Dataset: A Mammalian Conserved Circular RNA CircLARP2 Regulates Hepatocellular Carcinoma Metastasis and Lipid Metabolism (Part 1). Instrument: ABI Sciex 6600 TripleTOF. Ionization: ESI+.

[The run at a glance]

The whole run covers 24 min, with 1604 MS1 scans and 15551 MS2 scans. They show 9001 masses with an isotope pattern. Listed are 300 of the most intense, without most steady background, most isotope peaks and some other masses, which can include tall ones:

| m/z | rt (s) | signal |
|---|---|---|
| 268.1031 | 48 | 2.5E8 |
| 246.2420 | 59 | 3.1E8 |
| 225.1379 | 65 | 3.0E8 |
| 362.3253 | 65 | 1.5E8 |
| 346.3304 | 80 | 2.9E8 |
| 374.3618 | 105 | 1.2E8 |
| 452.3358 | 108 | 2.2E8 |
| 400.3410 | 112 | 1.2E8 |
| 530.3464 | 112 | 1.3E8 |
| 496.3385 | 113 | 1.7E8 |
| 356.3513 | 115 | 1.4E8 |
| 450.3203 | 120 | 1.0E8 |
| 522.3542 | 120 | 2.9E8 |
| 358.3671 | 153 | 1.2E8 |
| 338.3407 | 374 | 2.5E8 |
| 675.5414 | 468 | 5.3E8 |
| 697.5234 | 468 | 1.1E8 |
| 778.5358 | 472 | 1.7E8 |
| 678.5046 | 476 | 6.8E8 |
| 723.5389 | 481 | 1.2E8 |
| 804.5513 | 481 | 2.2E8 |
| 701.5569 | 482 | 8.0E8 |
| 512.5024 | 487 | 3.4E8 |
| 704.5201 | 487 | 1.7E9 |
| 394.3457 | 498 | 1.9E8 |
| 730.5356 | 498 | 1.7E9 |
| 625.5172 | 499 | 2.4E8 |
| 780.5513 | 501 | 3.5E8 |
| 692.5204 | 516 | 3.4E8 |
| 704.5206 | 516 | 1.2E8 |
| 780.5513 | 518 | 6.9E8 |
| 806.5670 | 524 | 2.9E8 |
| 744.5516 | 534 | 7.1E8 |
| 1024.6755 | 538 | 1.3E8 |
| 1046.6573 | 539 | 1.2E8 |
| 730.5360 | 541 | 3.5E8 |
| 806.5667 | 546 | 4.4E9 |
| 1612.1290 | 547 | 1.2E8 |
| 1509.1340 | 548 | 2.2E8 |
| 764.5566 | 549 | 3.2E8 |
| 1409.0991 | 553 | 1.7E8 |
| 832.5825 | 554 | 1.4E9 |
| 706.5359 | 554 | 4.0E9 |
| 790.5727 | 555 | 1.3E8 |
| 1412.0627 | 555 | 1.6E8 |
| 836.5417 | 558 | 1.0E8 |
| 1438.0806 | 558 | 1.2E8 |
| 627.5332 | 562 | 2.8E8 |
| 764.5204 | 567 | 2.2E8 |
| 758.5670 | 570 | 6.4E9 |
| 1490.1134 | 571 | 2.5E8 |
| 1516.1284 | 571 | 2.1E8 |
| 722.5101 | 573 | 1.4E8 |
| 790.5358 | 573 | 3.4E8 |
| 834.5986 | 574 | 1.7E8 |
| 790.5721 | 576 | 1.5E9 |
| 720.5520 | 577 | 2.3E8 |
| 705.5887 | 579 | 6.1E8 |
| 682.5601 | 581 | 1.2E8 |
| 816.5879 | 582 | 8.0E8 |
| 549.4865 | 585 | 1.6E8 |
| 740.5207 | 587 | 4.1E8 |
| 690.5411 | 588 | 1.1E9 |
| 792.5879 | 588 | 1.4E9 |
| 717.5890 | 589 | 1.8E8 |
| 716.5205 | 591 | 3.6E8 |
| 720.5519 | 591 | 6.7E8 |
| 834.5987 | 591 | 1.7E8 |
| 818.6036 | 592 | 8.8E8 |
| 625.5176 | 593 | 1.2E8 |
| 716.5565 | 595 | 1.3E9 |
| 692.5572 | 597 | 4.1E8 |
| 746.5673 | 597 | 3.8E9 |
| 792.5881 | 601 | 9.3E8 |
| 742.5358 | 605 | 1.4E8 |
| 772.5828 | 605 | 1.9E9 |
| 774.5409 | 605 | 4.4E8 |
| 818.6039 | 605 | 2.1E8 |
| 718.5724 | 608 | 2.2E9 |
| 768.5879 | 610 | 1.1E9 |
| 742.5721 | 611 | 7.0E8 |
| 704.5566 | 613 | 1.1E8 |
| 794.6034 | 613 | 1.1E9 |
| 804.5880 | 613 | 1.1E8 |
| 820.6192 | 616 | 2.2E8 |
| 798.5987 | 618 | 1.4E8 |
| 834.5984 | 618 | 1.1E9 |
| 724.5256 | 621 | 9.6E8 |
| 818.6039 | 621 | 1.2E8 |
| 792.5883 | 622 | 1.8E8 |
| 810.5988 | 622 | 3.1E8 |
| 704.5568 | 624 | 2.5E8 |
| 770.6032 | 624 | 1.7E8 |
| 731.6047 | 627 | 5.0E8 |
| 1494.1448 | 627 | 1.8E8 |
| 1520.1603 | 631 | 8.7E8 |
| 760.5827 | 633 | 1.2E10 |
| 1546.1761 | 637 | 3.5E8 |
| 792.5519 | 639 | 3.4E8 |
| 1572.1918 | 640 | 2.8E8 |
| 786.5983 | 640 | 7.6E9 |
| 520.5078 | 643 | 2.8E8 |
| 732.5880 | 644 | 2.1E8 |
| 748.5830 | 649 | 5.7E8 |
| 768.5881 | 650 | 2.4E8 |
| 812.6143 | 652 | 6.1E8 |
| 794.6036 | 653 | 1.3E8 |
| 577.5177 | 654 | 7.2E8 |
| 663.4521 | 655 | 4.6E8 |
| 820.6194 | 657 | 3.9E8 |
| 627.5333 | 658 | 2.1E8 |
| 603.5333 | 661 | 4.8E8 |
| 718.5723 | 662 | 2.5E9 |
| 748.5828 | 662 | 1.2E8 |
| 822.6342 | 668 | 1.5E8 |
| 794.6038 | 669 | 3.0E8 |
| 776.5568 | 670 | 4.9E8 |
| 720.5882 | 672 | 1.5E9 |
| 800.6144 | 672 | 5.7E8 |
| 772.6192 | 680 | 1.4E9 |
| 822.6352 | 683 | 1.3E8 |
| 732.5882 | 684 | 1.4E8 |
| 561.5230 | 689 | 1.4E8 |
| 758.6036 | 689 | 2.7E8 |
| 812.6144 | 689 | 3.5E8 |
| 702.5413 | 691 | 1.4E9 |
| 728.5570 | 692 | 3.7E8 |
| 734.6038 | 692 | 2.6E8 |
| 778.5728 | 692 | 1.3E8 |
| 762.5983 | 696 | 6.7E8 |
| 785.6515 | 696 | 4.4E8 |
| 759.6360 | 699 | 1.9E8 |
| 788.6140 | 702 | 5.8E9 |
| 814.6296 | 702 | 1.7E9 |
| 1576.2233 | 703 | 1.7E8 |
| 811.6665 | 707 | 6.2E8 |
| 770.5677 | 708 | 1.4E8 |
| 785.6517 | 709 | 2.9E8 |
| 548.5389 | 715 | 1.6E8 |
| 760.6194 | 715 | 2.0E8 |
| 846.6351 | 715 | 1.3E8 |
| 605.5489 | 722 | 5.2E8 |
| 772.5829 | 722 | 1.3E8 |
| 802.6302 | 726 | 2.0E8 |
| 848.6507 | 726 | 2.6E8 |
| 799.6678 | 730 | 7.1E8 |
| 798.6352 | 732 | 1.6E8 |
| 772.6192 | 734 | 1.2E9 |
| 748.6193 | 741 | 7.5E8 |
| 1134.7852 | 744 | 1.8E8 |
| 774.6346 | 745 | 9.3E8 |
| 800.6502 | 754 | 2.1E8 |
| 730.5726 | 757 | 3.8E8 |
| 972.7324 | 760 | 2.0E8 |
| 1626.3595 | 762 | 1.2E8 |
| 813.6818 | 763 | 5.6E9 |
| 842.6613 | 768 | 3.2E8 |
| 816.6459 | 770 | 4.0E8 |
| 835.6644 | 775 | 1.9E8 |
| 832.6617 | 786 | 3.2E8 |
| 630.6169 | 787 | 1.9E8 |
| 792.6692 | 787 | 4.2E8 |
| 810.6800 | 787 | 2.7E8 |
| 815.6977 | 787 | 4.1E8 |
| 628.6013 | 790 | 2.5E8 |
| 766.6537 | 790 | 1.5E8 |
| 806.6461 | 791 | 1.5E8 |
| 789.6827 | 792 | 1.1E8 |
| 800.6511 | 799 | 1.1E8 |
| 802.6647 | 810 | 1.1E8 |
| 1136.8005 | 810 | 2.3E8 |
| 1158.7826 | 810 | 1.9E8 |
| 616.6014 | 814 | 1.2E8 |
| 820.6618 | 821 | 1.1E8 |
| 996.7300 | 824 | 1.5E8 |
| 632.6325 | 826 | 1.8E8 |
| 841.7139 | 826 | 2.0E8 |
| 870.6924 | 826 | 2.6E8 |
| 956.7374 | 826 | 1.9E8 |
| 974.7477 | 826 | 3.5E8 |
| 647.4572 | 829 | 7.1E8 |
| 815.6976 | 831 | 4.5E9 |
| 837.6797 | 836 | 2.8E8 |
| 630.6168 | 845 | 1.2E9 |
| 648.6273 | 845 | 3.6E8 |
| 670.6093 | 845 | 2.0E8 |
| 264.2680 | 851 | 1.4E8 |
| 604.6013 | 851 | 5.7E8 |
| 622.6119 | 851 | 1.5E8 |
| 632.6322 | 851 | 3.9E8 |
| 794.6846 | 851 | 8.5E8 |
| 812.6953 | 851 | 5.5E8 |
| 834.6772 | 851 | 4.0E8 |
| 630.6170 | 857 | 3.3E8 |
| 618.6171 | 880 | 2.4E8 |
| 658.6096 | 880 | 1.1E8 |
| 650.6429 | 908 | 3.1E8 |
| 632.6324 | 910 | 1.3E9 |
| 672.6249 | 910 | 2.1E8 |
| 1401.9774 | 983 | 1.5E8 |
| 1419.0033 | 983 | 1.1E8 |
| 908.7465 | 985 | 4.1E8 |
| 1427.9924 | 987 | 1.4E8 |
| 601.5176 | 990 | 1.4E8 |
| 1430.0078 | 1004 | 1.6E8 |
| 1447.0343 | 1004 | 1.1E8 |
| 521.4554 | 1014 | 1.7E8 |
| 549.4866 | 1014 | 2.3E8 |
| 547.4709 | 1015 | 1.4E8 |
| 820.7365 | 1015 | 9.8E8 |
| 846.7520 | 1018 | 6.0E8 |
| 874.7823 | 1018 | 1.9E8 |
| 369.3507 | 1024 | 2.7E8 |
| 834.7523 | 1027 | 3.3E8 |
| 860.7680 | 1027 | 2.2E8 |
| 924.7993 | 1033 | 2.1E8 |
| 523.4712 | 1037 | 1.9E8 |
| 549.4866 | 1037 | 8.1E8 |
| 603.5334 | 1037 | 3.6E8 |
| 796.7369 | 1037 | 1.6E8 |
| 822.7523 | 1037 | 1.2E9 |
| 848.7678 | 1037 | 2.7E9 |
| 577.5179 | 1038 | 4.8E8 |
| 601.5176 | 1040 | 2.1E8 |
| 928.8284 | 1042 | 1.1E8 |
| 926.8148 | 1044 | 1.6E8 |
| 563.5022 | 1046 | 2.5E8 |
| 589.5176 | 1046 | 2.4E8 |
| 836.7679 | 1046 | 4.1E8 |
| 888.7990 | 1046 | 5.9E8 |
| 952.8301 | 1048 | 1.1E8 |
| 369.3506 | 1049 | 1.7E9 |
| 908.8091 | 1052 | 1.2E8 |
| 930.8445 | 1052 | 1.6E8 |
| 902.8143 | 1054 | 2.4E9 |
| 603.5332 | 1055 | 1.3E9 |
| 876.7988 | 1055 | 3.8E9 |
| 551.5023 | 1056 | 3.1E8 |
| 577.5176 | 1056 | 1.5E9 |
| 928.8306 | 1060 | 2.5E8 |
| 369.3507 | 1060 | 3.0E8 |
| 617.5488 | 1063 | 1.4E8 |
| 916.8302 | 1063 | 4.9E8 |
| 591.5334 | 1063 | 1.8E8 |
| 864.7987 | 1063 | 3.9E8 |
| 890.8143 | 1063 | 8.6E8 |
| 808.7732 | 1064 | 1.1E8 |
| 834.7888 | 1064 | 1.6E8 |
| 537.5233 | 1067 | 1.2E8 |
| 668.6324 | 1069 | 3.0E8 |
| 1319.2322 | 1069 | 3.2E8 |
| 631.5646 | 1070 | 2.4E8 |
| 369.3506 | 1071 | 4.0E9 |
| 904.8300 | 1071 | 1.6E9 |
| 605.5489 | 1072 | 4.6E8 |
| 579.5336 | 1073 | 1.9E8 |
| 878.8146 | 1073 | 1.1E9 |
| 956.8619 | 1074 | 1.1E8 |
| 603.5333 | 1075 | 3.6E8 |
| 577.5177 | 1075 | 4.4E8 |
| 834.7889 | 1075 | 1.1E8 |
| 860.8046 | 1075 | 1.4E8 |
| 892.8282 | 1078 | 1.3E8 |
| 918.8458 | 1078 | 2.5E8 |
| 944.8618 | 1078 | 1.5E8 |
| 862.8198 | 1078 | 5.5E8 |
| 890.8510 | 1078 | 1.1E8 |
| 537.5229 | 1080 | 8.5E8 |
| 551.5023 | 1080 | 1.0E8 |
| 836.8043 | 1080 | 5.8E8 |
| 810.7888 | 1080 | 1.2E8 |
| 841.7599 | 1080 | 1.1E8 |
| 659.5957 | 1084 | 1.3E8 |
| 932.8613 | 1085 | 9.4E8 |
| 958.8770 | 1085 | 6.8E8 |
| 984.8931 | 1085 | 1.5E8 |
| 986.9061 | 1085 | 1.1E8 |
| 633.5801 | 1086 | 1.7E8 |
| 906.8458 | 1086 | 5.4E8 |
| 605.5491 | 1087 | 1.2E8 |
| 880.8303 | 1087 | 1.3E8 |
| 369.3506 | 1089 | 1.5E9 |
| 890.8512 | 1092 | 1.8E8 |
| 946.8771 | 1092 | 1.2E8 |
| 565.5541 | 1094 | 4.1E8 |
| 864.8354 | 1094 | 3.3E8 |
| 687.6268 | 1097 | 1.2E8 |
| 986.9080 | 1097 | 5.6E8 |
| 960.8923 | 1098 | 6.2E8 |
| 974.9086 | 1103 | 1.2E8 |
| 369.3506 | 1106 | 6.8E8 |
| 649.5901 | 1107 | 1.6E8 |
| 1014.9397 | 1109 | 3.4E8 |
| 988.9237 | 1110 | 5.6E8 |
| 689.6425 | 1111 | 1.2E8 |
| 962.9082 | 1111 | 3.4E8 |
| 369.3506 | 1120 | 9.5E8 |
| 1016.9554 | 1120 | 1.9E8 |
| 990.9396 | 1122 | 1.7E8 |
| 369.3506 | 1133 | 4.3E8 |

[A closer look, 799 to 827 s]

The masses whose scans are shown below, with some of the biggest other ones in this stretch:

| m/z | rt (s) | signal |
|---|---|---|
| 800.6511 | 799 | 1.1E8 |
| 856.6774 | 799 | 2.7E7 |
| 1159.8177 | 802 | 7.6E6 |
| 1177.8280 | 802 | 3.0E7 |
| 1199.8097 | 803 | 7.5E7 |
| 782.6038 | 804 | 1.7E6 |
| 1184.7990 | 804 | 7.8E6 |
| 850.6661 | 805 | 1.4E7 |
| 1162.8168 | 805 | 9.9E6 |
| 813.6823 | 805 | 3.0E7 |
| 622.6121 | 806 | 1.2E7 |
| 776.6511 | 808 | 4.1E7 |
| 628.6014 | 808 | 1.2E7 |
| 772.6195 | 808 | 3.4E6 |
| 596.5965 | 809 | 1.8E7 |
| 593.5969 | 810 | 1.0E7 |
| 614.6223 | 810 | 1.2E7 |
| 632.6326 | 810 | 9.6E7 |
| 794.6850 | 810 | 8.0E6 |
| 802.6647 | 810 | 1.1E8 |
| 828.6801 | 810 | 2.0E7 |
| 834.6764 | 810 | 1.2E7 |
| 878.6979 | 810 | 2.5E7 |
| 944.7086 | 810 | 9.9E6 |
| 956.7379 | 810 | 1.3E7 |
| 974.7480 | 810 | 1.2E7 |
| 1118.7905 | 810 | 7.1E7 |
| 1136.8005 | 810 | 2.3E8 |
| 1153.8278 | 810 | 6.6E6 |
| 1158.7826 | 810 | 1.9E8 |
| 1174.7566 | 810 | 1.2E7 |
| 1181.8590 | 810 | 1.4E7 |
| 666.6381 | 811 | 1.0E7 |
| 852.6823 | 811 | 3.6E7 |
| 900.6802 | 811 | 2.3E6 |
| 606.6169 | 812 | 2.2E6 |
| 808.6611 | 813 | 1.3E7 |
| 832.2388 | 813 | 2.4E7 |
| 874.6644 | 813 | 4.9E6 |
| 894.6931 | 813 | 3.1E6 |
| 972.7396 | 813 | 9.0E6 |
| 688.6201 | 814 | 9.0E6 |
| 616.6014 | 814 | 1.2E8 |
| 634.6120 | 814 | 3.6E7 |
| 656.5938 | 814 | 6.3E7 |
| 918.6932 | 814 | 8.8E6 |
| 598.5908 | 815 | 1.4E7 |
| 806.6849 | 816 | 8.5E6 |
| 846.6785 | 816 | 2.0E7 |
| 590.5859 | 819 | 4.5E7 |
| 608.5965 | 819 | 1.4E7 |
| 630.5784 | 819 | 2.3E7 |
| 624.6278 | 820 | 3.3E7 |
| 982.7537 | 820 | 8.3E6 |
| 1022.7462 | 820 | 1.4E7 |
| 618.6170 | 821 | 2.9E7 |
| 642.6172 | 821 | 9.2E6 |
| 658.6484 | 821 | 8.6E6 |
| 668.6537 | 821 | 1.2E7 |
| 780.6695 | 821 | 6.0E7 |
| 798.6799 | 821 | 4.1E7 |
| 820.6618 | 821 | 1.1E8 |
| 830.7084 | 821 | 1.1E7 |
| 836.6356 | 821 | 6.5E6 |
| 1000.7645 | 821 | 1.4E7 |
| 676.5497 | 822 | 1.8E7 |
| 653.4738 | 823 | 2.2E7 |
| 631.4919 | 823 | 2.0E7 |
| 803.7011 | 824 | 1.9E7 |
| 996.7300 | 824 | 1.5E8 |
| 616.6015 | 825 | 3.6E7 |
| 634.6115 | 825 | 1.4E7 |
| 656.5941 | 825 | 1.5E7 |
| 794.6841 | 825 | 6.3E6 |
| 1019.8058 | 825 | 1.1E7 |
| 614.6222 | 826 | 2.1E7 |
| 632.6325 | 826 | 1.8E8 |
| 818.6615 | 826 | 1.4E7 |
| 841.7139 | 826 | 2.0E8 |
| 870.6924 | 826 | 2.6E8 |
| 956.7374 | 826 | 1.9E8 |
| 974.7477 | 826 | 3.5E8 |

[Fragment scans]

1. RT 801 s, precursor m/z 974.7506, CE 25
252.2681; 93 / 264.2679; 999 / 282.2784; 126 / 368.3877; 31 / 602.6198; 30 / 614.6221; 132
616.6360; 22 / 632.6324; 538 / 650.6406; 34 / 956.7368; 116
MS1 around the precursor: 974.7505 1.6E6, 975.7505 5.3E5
Hex2Cer 18:1;O2/24:0, C54H103NO13, [M+H]+ (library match). Class: dihexosylceramide.
Fragment ions: 632.6324 = C42H82NO2+; 614.6221 = C42H80NO+; 282.2784 = C18H36NO+; 264.2679 = C18H34N+; 252.2681 = C17H34N+

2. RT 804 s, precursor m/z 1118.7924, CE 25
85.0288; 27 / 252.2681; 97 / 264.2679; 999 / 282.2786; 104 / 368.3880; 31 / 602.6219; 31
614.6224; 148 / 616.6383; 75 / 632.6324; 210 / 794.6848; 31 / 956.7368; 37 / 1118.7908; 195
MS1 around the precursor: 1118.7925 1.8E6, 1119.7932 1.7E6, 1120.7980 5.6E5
Tentatively CCCCCCCCCCCCCC=CC(O)C(COC1OC(CO)C(OC2OC(CO)C(OC3OC(CO)C(O)C(O)C3O)C(O)C2O)C(O)C1O)NC(=O)CCCCCCCCCCCCCCCCCCCCCCC or a related isomer (C60H113NO18, [M+H-H2O]+). Estimated probability 0.53. Likely class: Sphingolipids.
Ranked candidates for C60H113NO18 [M+H-H2O]+: 0.25 CCCCCCCCCCCCCC=CC(O)C(COC1OC(CO)C(OC2OC(CO)C(OC3OC(CO)C(O)C(O)C3O)C(O)C2O)C(O)C1O)NC(=O)CCCCCCCCCCCCCCCCCCCCCCC; 0.07 CCCCCCCCCCCCCC=CC(O)C(COC1OC(CO)C(O)C(OC2OC(CO)C(O)C(O)C2O)C1OC1OC(CO)C(O)C(O)C1O)NC(=O)CCCCCCCCCCCCCCCCCCCCCCC; 0.06 CCCCCCCCCCCCCC=CC(O)C(COC1OC(COC2OC(CO)C(OC3OC(CO)C(O)C(O)C3O)C(O)C2O)C(O)C(O)C1O)NC(=O)CCCCCCCCCCCCCCCCCCCCCCC; 0.06 iGb3Cer d18:1/24:0, CCCCCCCCCCCCCC=CC(O)C(COC1OC(CO)C(OC2OC(CO)C(O)C(OC3OC(CO)C(O)C(O)C3O)C2O)C(O)C1O)NC(=O)CCCCCCCCCCCCCCCCCCCCCCC; 0.56 not listed
Fragment ions: 1118.7908 = C60H112NO17+ (precursor); 632.6324 = C42H82NO2+; 616.6383 = C42H82NO+; 282.2786 = C18H36NO+; 264.2679 = C18H34N+; 252.2681 = C17H34N+

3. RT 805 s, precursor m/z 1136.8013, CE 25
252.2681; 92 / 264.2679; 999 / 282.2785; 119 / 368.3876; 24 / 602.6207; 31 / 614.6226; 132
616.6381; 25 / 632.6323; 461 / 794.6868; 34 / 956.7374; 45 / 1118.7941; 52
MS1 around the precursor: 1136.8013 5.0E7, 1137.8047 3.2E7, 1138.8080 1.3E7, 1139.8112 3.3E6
Elutes with scan 2, and together they fit one molecule, C60H113NO18, as [M+H-H2O]+ there and [M+H]+ here. So this ion is probably C60H114NO18+.
Ranked candidates for C60H113NO18 [M+H]+: 0.22 CCCCCCCCCCCCCC=CC(O)C(COC1OC(CO)C(OC2OC(CO)C(OC3OC(CO)C(O)C(O)C3O)C(O)C2O)C(O)C1O)NC(=O)CCCCCCCCCCCCCCCCCCCCCCC; 0.11 CCCCCCCCCCCCCC=CC(O)C(COC1OC(CO)C(O)C(OC2OC(CO)C(O)C(O)C2O)C1OC1OC(CO)C(O)C(O)C1O)NC(=O)CCCCCCCCCCCCCCCCCCCCCCC; 0.09 CCCCCCCCCCCCCC=CC(O)C(COC1OC(COC2OC(CO)C(OC3OC(CO)C(O)C(O)C3O)C(O)C2O)C(O)C(O)C1O)NC(=O)CCCCCCCCCCCCCCCCCCCCCCC; 0.08 iGb3Cer d18:1/24:0, CCCCCCCCCCCCCC=CC(O)C(COC1OC(CO)C(OC2OC(CO)C(O)C(OC3OC(CO)C(O)C(O)C3O)C2O)C(O)C1O)NC(=O)CCCCCCCCCCCCCCCCCCCCCCC; 0.50 not listed
Fragment ions: 1118.7941 = C60H112NO17+ loss of H2O; 282.2785 = C18H36NO+; 264.2679 = C18H34N+; 252.2681 = C17H34N+

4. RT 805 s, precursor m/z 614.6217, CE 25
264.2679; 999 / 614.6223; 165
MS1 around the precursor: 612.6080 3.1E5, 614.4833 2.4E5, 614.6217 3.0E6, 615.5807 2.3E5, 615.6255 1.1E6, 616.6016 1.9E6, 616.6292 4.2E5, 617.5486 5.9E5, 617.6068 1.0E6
Elutes with scan 1, whose fragments include this mass, so it may be a piece broken off in the ion source. Going by this scan only: Likely the lipid Cer 42:1;O2 (C42H83NO3, [M+H-2H2O]+). Estimated probability 0.88.
Fragment ions: 614.6223 = C42H80NO+ (precursor); 264.2679 = C18H34N+

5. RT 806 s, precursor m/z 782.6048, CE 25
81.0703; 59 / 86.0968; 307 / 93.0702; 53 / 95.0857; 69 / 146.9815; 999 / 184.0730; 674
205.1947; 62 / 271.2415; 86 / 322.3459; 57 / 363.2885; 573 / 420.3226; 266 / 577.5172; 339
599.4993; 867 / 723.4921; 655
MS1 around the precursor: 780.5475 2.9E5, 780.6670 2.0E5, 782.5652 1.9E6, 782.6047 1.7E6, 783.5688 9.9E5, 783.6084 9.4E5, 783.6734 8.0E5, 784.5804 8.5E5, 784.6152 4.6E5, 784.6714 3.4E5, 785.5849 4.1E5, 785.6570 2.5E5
Tentative composition C45H85NO7P+. The spectrum may be mixed.

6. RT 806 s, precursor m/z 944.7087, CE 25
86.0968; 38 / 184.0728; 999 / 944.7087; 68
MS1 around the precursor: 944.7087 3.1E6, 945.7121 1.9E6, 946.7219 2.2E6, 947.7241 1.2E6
Ion C56H99NO8P+, likely [M+H]+ of C56H98NO8P; structure open. Estimated probability 0.90. Likely class: Glycerophospholipids.
Fragment ions: 944.7087 = C56H99NO8P+ (precursor); 184.0728 = C5H15NO4P+

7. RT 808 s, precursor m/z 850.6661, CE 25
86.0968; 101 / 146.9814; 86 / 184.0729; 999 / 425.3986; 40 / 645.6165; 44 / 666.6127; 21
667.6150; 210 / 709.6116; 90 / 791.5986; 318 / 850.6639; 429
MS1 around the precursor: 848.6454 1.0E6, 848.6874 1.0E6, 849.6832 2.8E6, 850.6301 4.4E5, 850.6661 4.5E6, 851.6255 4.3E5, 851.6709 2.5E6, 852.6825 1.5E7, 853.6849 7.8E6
A weak lead: PC 42:3, C50H94NO8P, [M+H-H2O]+. Another ion of the same compound would help confirm this. Estimated probability 0.50.
Fragment ions: 850.6639 = C50H93NO7P+ (precursor); 667.6150 = C42H84O3P+; 645.6165 = C43H81O3+; 184.0729 = C5H15NO4P+; 86.0968 = C5H12N+

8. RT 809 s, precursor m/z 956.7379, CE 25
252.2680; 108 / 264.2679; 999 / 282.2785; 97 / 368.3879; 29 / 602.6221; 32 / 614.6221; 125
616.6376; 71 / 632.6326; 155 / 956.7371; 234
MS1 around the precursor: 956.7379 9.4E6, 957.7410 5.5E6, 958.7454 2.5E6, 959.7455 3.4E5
Elutes with scan 1, and together they fit one molecule, C54H103NO13, as [M+H]+ there and [M+H-H2O]+ here. A weak lead: Hex2Cer 42:1;O2, C54H103NO13, [M+H-H2O]+. Estimated probability 0.67.
Fragment ions: 956.7371 = C54H102NO12+ (precursor); 632.6326 = C42H82NO2+; 616.6376 = C42H82NO+; 614.6221 = C42H80NO+; 282.2785 = C18H36NO+; 264.2679 = C18H34N+; 252.2680 = C17H34N+

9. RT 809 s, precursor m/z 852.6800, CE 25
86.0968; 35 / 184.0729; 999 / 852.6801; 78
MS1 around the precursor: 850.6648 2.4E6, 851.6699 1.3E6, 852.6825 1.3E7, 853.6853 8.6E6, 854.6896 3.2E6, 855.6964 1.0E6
Ion C50H95NO7P+, likely [M+H]+ of C50H94NO7P; structure open. Estimated probability 0.88. Likely class: Glycerophospholipids.
Fragment ions: 852.6801 = C50H95NO7P+ (precursor); 184.0729 = C5H15NO4P+

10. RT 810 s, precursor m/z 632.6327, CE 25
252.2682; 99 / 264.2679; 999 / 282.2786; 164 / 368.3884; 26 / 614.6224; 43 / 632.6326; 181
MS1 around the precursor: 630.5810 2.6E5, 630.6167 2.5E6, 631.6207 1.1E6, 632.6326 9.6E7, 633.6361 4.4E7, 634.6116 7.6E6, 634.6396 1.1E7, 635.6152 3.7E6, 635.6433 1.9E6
Appears at about the same time as scan 2, which has this ion among its fragments, so it may be a piece formed before the scan. From this scan alone: Ion formula C42H82NO2+; adduct and structure open. Estimated probability 1.00. Likely class: Sphingolipids.
Fragment ions: 632.6326 = C42H82NO2+ (precursor); 614.6224 = C42H80NO+ loss of H2O; 282.2786 = C18H36NO+; 264.2679 = C18H34N+; 252.2682 = C17H34N+

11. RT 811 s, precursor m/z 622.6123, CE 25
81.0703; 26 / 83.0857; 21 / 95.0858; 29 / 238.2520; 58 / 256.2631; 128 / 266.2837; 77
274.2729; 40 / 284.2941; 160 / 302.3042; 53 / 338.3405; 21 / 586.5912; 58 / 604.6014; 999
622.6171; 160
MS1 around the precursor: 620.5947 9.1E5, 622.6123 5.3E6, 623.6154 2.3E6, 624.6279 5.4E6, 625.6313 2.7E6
Ion formula C40H80NO3+; adduct and structure open. Estimated probability 1.00. Likely class: Sphingolipids.
Fragment ions: 622.6171 = C40H80NO3+ (precursor); 604.6014 = C40H78NO2+ loss of H2O; 586.5912 = C40H76NO+ loss of 2 H2O; 284.2941 = C18H38NO+; 266.2837 = C18H36N+; 256.2631 = C16H34NO+

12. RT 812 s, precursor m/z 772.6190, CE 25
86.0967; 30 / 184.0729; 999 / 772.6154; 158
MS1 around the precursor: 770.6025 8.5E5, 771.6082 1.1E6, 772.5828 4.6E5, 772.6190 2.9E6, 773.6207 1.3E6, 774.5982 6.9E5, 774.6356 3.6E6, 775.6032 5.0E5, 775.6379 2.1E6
Lipid PC O-36:2 (C44H86NO7P, [M+H]+); chains and positions are not fixed. Estimated probability 0.96.
Fragment ions: 772.6154 = C44H87NO7P+ (precursor); 184.0729 = C5H15NO4P+

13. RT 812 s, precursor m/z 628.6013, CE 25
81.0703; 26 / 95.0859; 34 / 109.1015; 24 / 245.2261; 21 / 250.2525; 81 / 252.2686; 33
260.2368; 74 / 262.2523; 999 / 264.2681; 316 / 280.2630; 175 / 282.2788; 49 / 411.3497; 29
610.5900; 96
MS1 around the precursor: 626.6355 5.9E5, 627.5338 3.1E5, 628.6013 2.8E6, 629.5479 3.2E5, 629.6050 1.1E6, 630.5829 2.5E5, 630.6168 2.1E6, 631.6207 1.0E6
Ion formula C42H78NO2+; adduct and structure open. Estimated probability 1.00.
Fragment ions: 282.2788 = C18H36NO+; 280.2630 = C18H34NO+; 264.2681 = C18H34N+; 262.2523 = C18H32N+; 260.2368 = C18H30N+; 250.2525 = C17H32N+

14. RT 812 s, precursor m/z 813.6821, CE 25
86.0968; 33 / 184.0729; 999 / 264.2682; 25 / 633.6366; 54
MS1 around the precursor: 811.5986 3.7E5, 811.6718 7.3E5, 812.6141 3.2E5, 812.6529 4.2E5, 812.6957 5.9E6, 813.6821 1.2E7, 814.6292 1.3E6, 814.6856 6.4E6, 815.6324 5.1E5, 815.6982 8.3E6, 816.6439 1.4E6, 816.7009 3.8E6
sphingomyelin; SM 42:2;O2; C47H93N2O6P; [M+H]+.
Fragment ions: 184.0729 = C5H15NO4P+

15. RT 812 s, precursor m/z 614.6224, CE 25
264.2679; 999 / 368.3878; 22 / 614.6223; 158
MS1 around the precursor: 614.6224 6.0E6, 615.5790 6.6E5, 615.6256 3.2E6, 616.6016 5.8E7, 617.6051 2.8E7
Appears at about the same time as scan 1, which has this ion among its fragments, so it may be a piece broken off in the ion source. Without that clue: Likely the lipid Cer 42:1;O2 (C42H83NO3, [M+H-2H2O]+). Estimated probability 0.88.
Fragment ions: 614.6223 = C42H80NO+ (precursor); 264.2679 = C18H34N+

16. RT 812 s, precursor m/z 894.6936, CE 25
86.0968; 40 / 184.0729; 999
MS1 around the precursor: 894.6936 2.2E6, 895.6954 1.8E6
Ion C52H97NO8P+, likely [M+H]+ of C52H96NO8P; structure open. Estimated probability 0.98. Likely class: Glycerophospholipids.
Fragment ions: 184.0729 = C5H15NO4P+

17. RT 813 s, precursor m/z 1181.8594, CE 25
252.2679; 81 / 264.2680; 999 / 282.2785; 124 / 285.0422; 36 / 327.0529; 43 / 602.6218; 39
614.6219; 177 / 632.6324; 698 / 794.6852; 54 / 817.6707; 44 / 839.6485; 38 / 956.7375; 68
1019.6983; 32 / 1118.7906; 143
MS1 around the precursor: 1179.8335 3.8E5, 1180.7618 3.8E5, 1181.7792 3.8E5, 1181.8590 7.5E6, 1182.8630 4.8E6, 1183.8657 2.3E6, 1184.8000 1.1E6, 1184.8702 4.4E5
Tentatively iGb3Cer d18:1/26:0, CCCCCCCCCCCCCC=CC(O)C(COC1OC(CO)C(OC2OC(CO)C(O)C(OC3OC(CO)C(O)C(O)C3O)C2O)C(O)C1O)NC(=O)CCCCCCCCCCCCCCCCCCCCCCCCC or a related isomer (C62H117NO18, [M+NH4]+). Estimated probability 0.53. Likely class: Sphingolipids.
Fragment ions: 1118.7906 = C60H112NO17+; 794.6852 = C48H92NO7+; 282.2785 = C18H36NO+; 264.2680 = C18H34N+; 252.2679 = C17H34N+

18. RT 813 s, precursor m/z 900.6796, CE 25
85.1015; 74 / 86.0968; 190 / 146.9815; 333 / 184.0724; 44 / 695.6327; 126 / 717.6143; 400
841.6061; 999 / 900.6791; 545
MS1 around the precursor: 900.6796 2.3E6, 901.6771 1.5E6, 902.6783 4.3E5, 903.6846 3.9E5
Ion C52H96NNaO7P+, likely [M+Na]+ of C52H96NO7P; structure open. Estimated probability 0.93. Likely class: Glycerophospholipids.
Fragment ions: 900.6791 = C52H96NNaO7P+ (precursor); 841.6061 = C49H87NaO7P+ loss of C3H9N; 146.9815 = C2H5NaO4P+; 86.0968 = C5H12N+; 85.1015 = C6H13+

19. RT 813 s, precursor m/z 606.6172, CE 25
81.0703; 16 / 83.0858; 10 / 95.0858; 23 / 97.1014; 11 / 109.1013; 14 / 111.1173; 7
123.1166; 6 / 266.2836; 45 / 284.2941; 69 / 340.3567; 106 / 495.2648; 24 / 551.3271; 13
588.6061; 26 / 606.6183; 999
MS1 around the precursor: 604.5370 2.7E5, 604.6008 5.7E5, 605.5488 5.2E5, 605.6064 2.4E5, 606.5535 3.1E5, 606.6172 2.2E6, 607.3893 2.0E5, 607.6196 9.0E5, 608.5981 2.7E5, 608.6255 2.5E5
Ion formula C40H80NO2+; adduct and structure open. Estimated probability 0.99. Likely class: Sphingolipids.
Fragment ions: 606.6183 = C40H80NO2+ (precursor); 340.3567 = C22H46NO+; 284.2941 = C18H38NO+; 266.2836 = C18H36N+; 123.1166 = C9H15+; 111.1173 = C8H15+; 109.1013 = C8H13+; 97.1014 = C7H13+; 95.0858 = C7H11+; 83.0858 = C6H11+; 81.0703 = C6H9+

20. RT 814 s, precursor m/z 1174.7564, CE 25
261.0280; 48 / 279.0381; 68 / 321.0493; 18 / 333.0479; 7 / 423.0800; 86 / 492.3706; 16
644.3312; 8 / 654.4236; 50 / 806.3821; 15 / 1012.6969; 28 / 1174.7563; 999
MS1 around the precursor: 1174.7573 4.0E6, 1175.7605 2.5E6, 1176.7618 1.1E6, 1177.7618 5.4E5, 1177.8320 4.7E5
Ion formula C60H113KNO18+; adduct and structure open. Another ion of the same compound would help confirm this.

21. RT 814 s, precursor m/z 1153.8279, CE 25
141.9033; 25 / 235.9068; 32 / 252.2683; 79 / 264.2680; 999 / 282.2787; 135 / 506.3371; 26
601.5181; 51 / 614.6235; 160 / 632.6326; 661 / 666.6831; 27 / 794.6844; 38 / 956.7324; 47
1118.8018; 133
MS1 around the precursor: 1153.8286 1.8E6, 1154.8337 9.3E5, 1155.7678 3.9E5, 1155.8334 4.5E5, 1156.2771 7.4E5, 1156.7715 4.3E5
Appears at about the same time as scan 2, and together they fit one molecule, C60H113NO18, as [M+H-H2O]+ there and [M+NH4]+ here. The ion is then C60H117N2O18+.
Fragment ions: 282.2787 = C18H36NO+; 264.2680 = C18H34N+; 252.2683 = C17H34N+

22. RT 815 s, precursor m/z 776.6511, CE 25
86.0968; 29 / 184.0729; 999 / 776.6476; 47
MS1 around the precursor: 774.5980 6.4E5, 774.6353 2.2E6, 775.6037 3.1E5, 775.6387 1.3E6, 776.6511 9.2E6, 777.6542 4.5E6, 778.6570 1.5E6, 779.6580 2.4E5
Ion C44H91NO7P+, likely [M+H]+ of C44H90NO7P; structure open. Estimated probability 0.99. Likely class: Glycerophospholipids.
Fragment ions: 776.6476 = C44H91NO7P+ (precursor); 184.0729 = C5H15NO4P+

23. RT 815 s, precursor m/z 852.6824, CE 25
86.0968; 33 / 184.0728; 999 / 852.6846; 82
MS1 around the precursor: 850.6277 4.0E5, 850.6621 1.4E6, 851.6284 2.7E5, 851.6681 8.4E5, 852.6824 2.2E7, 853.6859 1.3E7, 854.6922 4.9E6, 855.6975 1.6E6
Ion C50H95NO7P+, likely [M+H]+ of C50H94NO7P; structure open. Estimated probability 0.88. Likely class: Glycerophospholipids.
Fragment ions: 852.6846 = C50H95NO7P+ (precursor); 184.0728 = C5H15NO4P+

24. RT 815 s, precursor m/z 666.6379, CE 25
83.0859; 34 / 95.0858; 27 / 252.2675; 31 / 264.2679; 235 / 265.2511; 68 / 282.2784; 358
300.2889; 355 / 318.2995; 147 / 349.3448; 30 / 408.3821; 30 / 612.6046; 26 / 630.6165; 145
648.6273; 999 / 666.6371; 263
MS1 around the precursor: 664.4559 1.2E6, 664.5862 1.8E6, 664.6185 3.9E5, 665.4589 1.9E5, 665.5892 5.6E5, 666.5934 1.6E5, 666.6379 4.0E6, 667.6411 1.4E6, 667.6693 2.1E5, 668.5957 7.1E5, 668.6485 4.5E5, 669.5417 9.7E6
Ion C42H84NO4+, likely [M+H]+ of C42H83NO4; structure open. Estimated probability 1.00. Likely class: Sphingolipids.
Fragment ions: 666.6371 = C42H84NO4+ (precursor); 648.6273 = C42H82NO3+ loss of H2O; 318.2995 = C18H40NO3+; 282.2784 = C18H36NO+; 264.2679 = C18H34N+

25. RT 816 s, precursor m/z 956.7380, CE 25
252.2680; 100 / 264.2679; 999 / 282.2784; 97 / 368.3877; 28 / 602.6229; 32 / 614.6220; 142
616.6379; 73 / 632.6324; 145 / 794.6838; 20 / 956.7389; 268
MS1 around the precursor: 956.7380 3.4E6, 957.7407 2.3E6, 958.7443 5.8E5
This mass peaks at the same time as that of scan 1, and together they fit one molecule, C54H103NO13, as [M+H]+ there and [M+H-H2O]+ here. A weak lead: Hex2Cer 42:1;O2, C54H103NO13, [M+H-H2O]+. Estimated probability 0.67.
Fragment ions: 956.7389 = C54H102NO12+ (precursor); 632.6324 = C42H82NO2+; 616.6379 = C42H82NO+; 614.6220 = C42H80NO+; 282.2784 = C18H36NO+; 264.2679 = C18H34N+; 252.2680 = C17H34N+

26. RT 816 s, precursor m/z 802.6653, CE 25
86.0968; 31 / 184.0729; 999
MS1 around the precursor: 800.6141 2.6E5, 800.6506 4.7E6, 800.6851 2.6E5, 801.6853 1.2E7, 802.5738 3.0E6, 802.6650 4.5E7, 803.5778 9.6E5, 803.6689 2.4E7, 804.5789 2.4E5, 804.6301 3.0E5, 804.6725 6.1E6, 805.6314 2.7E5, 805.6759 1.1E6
Likely the lipid PC O-38:1 (C46H92NO7P, [M+H]+). Estimated probability 0.89.
Fragment ions: 184.0729 = C5H15NO4P+

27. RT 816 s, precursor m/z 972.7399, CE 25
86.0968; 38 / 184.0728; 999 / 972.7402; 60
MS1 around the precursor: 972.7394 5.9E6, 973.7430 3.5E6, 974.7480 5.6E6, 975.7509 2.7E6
Ion C58H103NO8P+, likely [M+H]+ of C58H102NO8P; structure open. Estimated probability 1.00. Likely class: Glycerophospholipids.
Fragment ions: 972.7402 = C58H103NO8P+ (precursor); 184.0728 = C5H15NO4P+

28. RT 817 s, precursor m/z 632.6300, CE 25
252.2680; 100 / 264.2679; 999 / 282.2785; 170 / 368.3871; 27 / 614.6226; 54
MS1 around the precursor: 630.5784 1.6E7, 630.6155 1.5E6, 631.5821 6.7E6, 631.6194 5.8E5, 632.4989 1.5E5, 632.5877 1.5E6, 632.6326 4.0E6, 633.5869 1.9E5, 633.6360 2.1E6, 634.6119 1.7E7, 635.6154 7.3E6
This mass peaks at the same time as that of scan 2, whose fragments include this mass, so it may be a piece broken off in the ion source. From this scan alone: Ion formula C42H82NO2+; adduct and structure open. Estimated probability 1.00. Likely class: Sphingolipids.
Fragment ions: 614.6226 = C42H80NO+ loss of H2O; 282.2785 = C18H36NO+; 264.2679 = C18H34N+; 252.2680 = C17H34N+

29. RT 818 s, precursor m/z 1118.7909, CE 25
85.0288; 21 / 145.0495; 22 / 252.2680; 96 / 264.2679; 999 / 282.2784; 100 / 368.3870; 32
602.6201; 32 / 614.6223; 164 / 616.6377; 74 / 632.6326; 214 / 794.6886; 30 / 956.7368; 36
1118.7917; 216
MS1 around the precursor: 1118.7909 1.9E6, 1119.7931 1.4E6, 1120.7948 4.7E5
Tentatively CCCCCCCCCCCCCC=CC(O)C(COC1OC(CO)C(OC2OC(CO)C(OC3OC(CO)C(O)C(O)C3O)C(O)C2O)C(O)C1O)NC(=O)CCCCCCCCCCCCCCCCCCCCCCC or a related isomer (C60H113NO18, [M+H-H2O]+). Estimated probability 0.53. Likely class: Sphingolipids.
Ranked candidates for C60H113NO18 [M+H-H2O]+: 0.25 CCCCCCCCCCCCCC=CC(O)C(COC1OC(CO)C(OC2OC(CO)C(OC3OC(CO)C(O)C(O)C3O)C(O)C2O)C(O)C1O)NC(=O)CCCCCCCCCCCCCCCCCCCCCCC; 0.07 CCCCCCCCCCCCCC=CC(O)C(COC1OC(CO)C(O)C(OC2OC(CO)C(O)C(O)C2O)C1OC1OC(CO)C(O)C(O)C1O)NC(=O)CCCCCCCCCCCCCCCCCCCCCCC; 0.06 CCCCCCCCCCCCCC=CC(O)C(COC1OC(COC2OC(CO)C(OC3OC(CO)C(O)C(O)C3O)C(O)C2O)C(O)C(O)C1O)NC(=O)CCCCCCCCCCCCCCCCCCCCCCC; 0.06 iGb3Cer d18:1/24:0, CCCCCCCCCCCCCC=CC(O)C(COC1OC(CO)C(OC2OC(CO)C(O)C(OC3OC(CO)C(O)C(O)C3O)C2O)C(O)C1O)NC(=O)CCCCCCCCCCCCCCCCCCCCCCC; 0.56 not listed
Fragment ions: 1118.7917 = C60H112NO17+ (precursor); 632.6326 = C42H82NO2+; 616.6377 = C42H82NO+; 282.2784 = C18H36NO+; 264.2679 = C18H34N+; 252.2680 = C17H34N+

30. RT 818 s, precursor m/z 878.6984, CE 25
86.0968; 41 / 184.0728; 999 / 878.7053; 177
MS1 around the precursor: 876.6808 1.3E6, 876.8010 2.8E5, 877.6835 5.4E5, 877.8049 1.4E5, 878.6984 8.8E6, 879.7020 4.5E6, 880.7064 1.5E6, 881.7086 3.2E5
Elutes with scan 18, and the two masses fit one molecule, C52H96NO7P, as [M+Na]+ there and [M+H]+ here. ether phosphatidylcholine; PC O-44:5; C52H96NO7P; [M+H]+.
Fragment ions: 878.7053 = C52H97NO7P+ (precursor); 184.0728 = C5H15NO4P+; 86.0968 = C5H12N+

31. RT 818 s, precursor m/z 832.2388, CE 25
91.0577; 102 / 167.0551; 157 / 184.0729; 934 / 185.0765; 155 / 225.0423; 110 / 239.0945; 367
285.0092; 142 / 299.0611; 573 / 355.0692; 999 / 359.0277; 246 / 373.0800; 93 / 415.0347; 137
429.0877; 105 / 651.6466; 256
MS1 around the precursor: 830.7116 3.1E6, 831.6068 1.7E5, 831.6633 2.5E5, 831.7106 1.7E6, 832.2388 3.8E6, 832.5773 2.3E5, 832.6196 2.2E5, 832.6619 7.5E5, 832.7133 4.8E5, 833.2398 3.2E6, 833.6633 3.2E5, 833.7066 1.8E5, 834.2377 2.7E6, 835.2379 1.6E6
Reads as siloxane background ion. Estimated probability 0.95.

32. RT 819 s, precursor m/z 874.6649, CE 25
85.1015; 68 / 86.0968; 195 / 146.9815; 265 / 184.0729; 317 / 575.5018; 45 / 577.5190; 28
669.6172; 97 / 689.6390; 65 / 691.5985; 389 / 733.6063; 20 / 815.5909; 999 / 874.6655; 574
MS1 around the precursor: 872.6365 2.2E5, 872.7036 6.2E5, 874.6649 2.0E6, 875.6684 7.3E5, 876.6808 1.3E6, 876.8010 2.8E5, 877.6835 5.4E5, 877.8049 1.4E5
Elutes with scan 9, and the two masses fit one molecule, C50H94NO7P, as [M+H]+ there and [M+Na]+ here. Likely the lipid PC O-42:4 (C50H94NO7P, [M+Na]+). Another ion of the same compound would help confirm this. Estimated probability 0.81.
Fragment ions: 874.6655 = C50H94NNaO7P+ (precursor); 815.5909 = C47H85NaO7P+ loss of C3H9N; 575.5018 = C35H68NaO4+; 146.9815 = C2H5NaO4P+; 86.0968 = C5H12N+; 85.1015 = C6H13+

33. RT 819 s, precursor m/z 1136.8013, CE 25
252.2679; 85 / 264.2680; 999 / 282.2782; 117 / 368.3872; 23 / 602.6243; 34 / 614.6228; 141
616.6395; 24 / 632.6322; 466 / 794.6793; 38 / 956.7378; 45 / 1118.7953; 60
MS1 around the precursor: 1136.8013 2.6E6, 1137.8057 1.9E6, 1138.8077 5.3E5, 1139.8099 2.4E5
This mass peaks at the same time as that of scan 2, and together they fit one molecule, C60H113NO18, as [M+H-H2O]+ there and [M+H]+ here. So this ion is probably C60H114NO18+.
Ranked candidates for C60H113NO18 [M+H]+: 0.22 CCCCCCCCCCCCCC=CC(O)C(COC1OC(CO)C(OC2OC(CO)C(OC3OC(CO)C(O)C(O)C3O)C(O)C2O)C(O)C1O)NC(=O)CCCCCCCCCCCCCCCCCCCCCCC; 0.11 CCCCCCCCCCCCCC=CC(O)C(COC1OC(CO)C(O)C(OC2OC(CO)C(O)C(O)C2O)C1OC1OC(CO)C(O)C(O)C1O)NC(=O)CCCCCCCCCCCCCCCCCCCCCCC; 0.09 CCCCCCCCCCCCCC=CC(O)C(COC1OC(COC2OC(CO)C(OC3OC(CO)C(O)C(O)C3O)C(O)C2O)C(O)C(O)C1O)NC(=O)CCCCCCCCCCCCCCCCCCCCCCC; 0.08 iGb3Cer d18:1/24:0, CCCCCCCCCCCCCC=CC(O)C(COC1OC(CO)C(OC2OC(CO)C(O)C(OC3OC(CO)C(O)C(O)C3O)C2O)C(O)C1O)NC(=O)CCCCCCCCCCCCCCCCCCCCCCC; 0.50 not listed
Fragment ions: 1118.7953 = C60H112NO17+ loss of H2O; 264.2680 = C18H34N+; 252.2679 = C17H34N+

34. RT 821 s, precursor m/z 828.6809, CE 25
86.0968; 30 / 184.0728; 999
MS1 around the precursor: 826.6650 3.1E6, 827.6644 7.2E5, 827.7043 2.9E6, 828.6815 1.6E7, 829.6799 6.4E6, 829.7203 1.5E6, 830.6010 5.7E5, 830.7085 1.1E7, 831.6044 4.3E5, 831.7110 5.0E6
Ion C48H95NO7P+, likely [M+H]+ of C48H94NO7P; structure open. Estimated probability 0.85.
Fragment ions: 184.0728 = C5H15NO4P+

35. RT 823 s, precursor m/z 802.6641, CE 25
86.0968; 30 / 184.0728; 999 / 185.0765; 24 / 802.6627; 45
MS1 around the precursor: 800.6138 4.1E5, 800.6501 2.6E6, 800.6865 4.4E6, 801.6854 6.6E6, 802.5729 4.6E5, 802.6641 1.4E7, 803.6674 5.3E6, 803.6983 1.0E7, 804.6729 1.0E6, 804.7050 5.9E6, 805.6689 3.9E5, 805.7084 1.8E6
Likely the lipid PC O-38:1 (C46H92NO7P, [M+H]+). Estimated probability 0.89.
Fragment ions: 802.6627 = C46H93NO7P+ (precursor); 184.0728 = C5H15NO4P+

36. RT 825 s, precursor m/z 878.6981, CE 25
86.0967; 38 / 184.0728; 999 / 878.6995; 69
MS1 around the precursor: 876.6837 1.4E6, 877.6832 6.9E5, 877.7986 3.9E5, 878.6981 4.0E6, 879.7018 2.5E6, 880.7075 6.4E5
Appears at about the same time as scan 18, and the two masses fit one molecule, C52H96NO7P, as [M+Na]+ there and [M+H]+ here. That would make the ion C52H97NO7P+.
Fragment ions: 878.6995 = C52H97NO7P+ (precursor); 184.0728 = C5H15NO4P+

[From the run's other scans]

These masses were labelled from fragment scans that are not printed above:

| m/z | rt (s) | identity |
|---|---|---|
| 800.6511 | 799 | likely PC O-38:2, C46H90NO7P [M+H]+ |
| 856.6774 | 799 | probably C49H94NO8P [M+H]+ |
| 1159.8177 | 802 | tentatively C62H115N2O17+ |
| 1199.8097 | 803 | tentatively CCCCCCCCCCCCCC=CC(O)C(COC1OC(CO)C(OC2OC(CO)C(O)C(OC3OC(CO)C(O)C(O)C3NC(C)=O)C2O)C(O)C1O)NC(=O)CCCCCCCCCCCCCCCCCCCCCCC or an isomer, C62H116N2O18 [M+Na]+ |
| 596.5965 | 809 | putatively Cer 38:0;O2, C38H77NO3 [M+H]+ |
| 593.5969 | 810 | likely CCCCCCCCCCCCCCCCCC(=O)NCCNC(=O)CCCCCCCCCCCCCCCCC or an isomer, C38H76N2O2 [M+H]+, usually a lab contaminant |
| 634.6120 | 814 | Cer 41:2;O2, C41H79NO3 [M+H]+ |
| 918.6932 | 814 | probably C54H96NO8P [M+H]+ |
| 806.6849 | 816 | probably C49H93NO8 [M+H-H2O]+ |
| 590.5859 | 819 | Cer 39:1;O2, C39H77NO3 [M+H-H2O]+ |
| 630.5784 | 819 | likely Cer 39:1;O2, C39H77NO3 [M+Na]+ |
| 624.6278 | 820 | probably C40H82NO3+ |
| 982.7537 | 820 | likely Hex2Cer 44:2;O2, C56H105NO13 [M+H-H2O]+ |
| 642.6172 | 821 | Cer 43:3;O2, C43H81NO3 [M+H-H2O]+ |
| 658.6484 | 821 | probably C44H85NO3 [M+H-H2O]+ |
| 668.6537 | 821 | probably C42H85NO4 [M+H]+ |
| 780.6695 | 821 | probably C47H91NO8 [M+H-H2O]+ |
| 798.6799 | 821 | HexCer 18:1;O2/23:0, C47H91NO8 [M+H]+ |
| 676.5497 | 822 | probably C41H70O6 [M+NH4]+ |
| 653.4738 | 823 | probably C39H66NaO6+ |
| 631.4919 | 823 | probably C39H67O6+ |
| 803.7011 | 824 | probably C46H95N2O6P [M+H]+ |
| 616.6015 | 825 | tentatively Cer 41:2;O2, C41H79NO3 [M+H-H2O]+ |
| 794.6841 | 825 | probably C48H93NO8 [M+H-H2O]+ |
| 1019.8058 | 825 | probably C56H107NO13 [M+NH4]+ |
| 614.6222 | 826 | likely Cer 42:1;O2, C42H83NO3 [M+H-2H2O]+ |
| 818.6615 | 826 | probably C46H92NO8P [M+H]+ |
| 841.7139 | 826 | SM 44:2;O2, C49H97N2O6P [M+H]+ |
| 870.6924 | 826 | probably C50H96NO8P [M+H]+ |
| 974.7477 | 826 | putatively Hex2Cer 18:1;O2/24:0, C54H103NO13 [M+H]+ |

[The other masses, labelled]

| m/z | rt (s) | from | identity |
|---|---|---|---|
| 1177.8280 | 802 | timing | probably [M+H]+ of the molecule that gives 1199.8097 (C62H116N2O18) |
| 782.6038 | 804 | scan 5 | tentatively C45H85NO7P+ (the spectrum may be mixed) |
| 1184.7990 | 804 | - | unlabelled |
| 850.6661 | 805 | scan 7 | tentatively PC 42:3, C50H94NO8P [M+H-H2O]+ |
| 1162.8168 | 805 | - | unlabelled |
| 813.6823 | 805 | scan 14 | SM 42:2;O2, C47H93N2O6P [M+H]+ |
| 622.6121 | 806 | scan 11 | C40H80NO3+ |
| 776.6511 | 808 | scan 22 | probably C44H90NO7P [M+H]+ |
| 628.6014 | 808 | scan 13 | C42H78NO2+ |
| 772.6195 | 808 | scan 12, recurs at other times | PC O-36:2, C44H86NO7P [M+H]+ (perhaps background, or a peak's tail) |
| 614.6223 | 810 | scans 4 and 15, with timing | likely Cer 42:1;O2, C42H83NO3 [M+H-2H2O]+, though it may just be an in-source fragment of the molecule that gives 974.7480 (putatively Hex2Cer 18:1;O2/24:0) |
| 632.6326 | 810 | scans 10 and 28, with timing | C42H82NO2+, probably an in-source fragment of the molecule that gives 1118.7905 (C60H113NO18) |
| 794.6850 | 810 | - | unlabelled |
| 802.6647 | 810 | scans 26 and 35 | likely PC O-38:1, C46H92NO7P [M+H]+ |
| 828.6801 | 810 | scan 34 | probably C48H94NO7P [M+H]+ |
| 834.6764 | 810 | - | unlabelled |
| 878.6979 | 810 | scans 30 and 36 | PC O-44:5, C52H96NO7P [M+H]+ |
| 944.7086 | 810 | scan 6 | probably C56H98NO8P [M+H]+ |
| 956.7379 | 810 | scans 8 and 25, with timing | probably [M+H-H2O]+ of the molecule that gives 974.7480 (putatively Hex2Cer 18:1;O2/24:0) |
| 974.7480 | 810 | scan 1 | putatively Hex2Cer 18:1;O2/24:0, C54H103NO13 [M+H]+ |
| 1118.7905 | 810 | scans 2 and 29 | tentatively CCCCCCCCCCCCCC=CC(O)C(COC1OC(CO)C(OC2OC(CO)C(OC3OC(CO)C(O)C(O)C3O)C(O)C2O)C(O)C1O)NC(=O)CCCCCCCCCCCCCCCCCCCCCCC or an isomer, C60H113NO18 [M+H-H2O]+ |
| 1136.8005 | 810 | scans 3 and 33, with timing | probably [M+H]+ of the molecule that gives 1118.7905 (C60H113NO18) |
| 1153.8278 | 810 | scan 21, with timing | probably [M+NH4]+ of the molecule that gives 1118.7905 (C60H113NO18) |
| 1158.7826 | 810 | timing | probably [M+Na]+ of the molecule that gives 1118.7905 (C60H113NO18) |
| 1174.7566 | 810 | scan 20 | probably C60H113KNO18+ |
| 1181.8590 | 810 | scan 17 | tentatively iGb3Cer d18:1/26:0 or an isomer, C62H117NO18 [M+NH4]+ |
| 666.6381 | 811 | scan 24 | probably C42H83NO4 [M+H]+ |
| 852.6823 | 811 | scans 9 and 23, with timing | probably [M+H]+ of the molecule that gives 874.6644 (likely PC O-42:4) |
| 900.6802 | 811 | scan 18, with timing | probably [M+Na]+ of the molecule that gives 878.6979 (PC O-44:5) |
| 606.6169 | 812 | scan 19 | C40H80NO2+ |
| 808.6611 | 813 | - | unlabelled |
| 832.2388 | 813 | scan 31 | probably a siloxane background ion |
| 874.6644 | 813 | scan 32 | likely PC O-42:4, C50H94NO7P [M+Na]+ |
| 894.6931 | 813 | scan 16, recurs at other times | probably C52H96NO8P [M+H]+ (perhaps background, or a peak's tail) |
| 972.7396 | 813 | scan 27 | probably C58H102NO8P [M+H]+ |
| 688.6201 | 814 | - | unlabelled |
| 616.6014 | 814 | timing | probably [M+H-H2O]+ of the molecule that gives 634.6120 (Cer 41:2;O2) |
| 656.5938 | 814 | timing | probably [M+Na]+ of the molecule that gives 634.6120 (Cer 41:2;O2) |
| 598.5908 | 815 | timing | probably [M+H-2H2O]+ of the molecule that gives 634.6120 (Cer 41:2;O2) |
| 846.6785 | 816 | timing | probably [M+Na]+ of the molecule that gives 806.6849 (C49H93NO8) |
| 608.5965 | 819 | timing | probably [M+H]+ of the molecule that gives 630.5784 (likely Cer 39:1;O2) |
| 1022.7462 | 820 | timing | probably [M+Na]+ of the molecule that gives 982.7537 (likely Hex2Cer 44:2;O2) |
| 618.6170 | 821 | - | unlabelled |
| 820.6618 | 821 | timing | probably [M+Na]+ of the molecule that gives 798.6799 (HexCer 18:1;O2/23:0) |
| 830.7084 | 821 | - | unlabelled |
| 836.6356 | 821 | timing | probably [M+K]+ of the molecule that gives 798.6799 (HexCer 18:1;O2/23:0) |
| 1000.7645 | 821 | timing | probably [M+H]+ of the molecule that gives 982.7537 (likely Hex2Cer 44:2;O2) |
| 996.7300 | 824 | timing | probably [M+Na]+ of the molecule that gives 974.7477 (putatively Hex2Cer 18:1;O2/24:0) |
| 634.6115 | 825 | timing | probably [M+H]+ of the molecule that gives 616.6015 (tentatively Cer 41:2;O2) |
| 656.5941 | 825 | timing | probably [M+Na]+ of the molecule that gives 616.6015 (tentatively Cer 41:2;O2) |
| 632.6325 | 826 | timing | probably [M+H-H2O]+ of the molecule that gives 614.6222 (likely Cer 42:1;O2) |
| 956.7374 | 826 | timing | probably [M+H-H2O]+ of the molecule that gives 974.7477 (putatively Hex2Cer 18:1;O2/24:0) |

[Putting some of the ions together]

- At 803 s, 2 masses probably come from one molecule, tentatively CCCCCCCCCCCCCC=CC(O)C(COC1OC(CO)C(OC2OC(CO)C(O)C(OC3OC(CO)C(O)C(O)C3NC(C)=O)C2O)C(O)C1O)NC(=O)CCCCCCCCCCCCCCCCCCCCCCC or an isomer (C62H116N2O18): 1199.8097 [M+Na]+ and 1177.8280 [M+H]+.
- At 810 s, 2 masses probably come from one molecule, PC O-44:5 (C52H96NO7P): 878.6979 [M+H]+ and 900.6802 [M+Na]+.
- At 810 s, 2 masses probably come from one molecule, putatively Hex2Cer 18:1;O2/24:0 (C54H103NO13): 974.7480 [M+H]+ and 956.7379 [M+H-H2O]+.
- At 810 s, 5 masses probably come from one molecule, tentatively CCCCCCCCCCCCCC=CC(O)C(COC1OC(CO)C(OC2OC(CO)C(OC3OC(CO)C(O)C(O)C3O)C(O)C2O)C(O)C1O)NC(=O)CCCCCCCCCCCCCCCCCCCCCCC or an isomer (C60H113NO18): 1118.7905 [M+H-H2O]+, 1136.8005 [M+H]+, 1158.7826 [M+Na]+, 1153.8278 [M+NH4]+ and 632.6326 fragment.
- At 813 s, 2 masses probably come from one molecule, likely PC O-42:4 (C50H94NO7P): 874.6644 [M+Na]+ and 852.6823 [M+H]+.
- At 814 s, 4 masses probably come from one molecule, Cer 41:2;O2 (C41H79NO3): 634.6120 [M+H]+, 656.5938 [M+Na]+, 616.6014 [M+H-H2O]+ and 598.5908 [M+H-2H2O]+.
- At 816 s, 2 masses probably come from one molecule, C49H93NO8: 806.6849 [M+H-H2O]+ and 846.6785 [M+Na]+.
- At 819 s, 2 masses probably come from one molecule, likely Cer 39:1;O2 (C39H77NO3): 630.5784 [M+Na]+ and 608.5965 [M+H]+.
- At 820 s, 3 masses probably come from one molecule, likely Hex2Cer 44:2;O2 (C56H105NO13): 982.7537 [M+H-H2O]+, 1000.7645 [M+H]+ and 1022.7462 [M+Na]+.
- At 821 s, 3 masses probably come from one molecule, HexCer 18:1;O2/23:0 (C47H91NO8): 798.6799 [M+H]+, 820.6618 [M+Na]+ and 836.6356 [M+K]+.
- At 825 s, 3 masses probably come from one molecule, tentatively Cer 41:2;O2 (C41H79NO3): 616.6015 [M+H-H2O]+, 634.6115 [M+H]+ and 656.5941 [M+Na]+.
- At 826 s, 3 masses probably come from one molecule, putatively Hex2Cer 18:1;O2/24:0 (C54H103NO13): 974.7477 [M+H]+, 996.7300 [M+Na]+ and 956.7374 [M+H-H2O]+.
- At 826 s, 2 masses probably come from one molecule, likely Cer 42:1;O2 (C42H83NO3): 614.6222 [M+H-2H2O]+ and 632.6325 [M+H-H2O]+.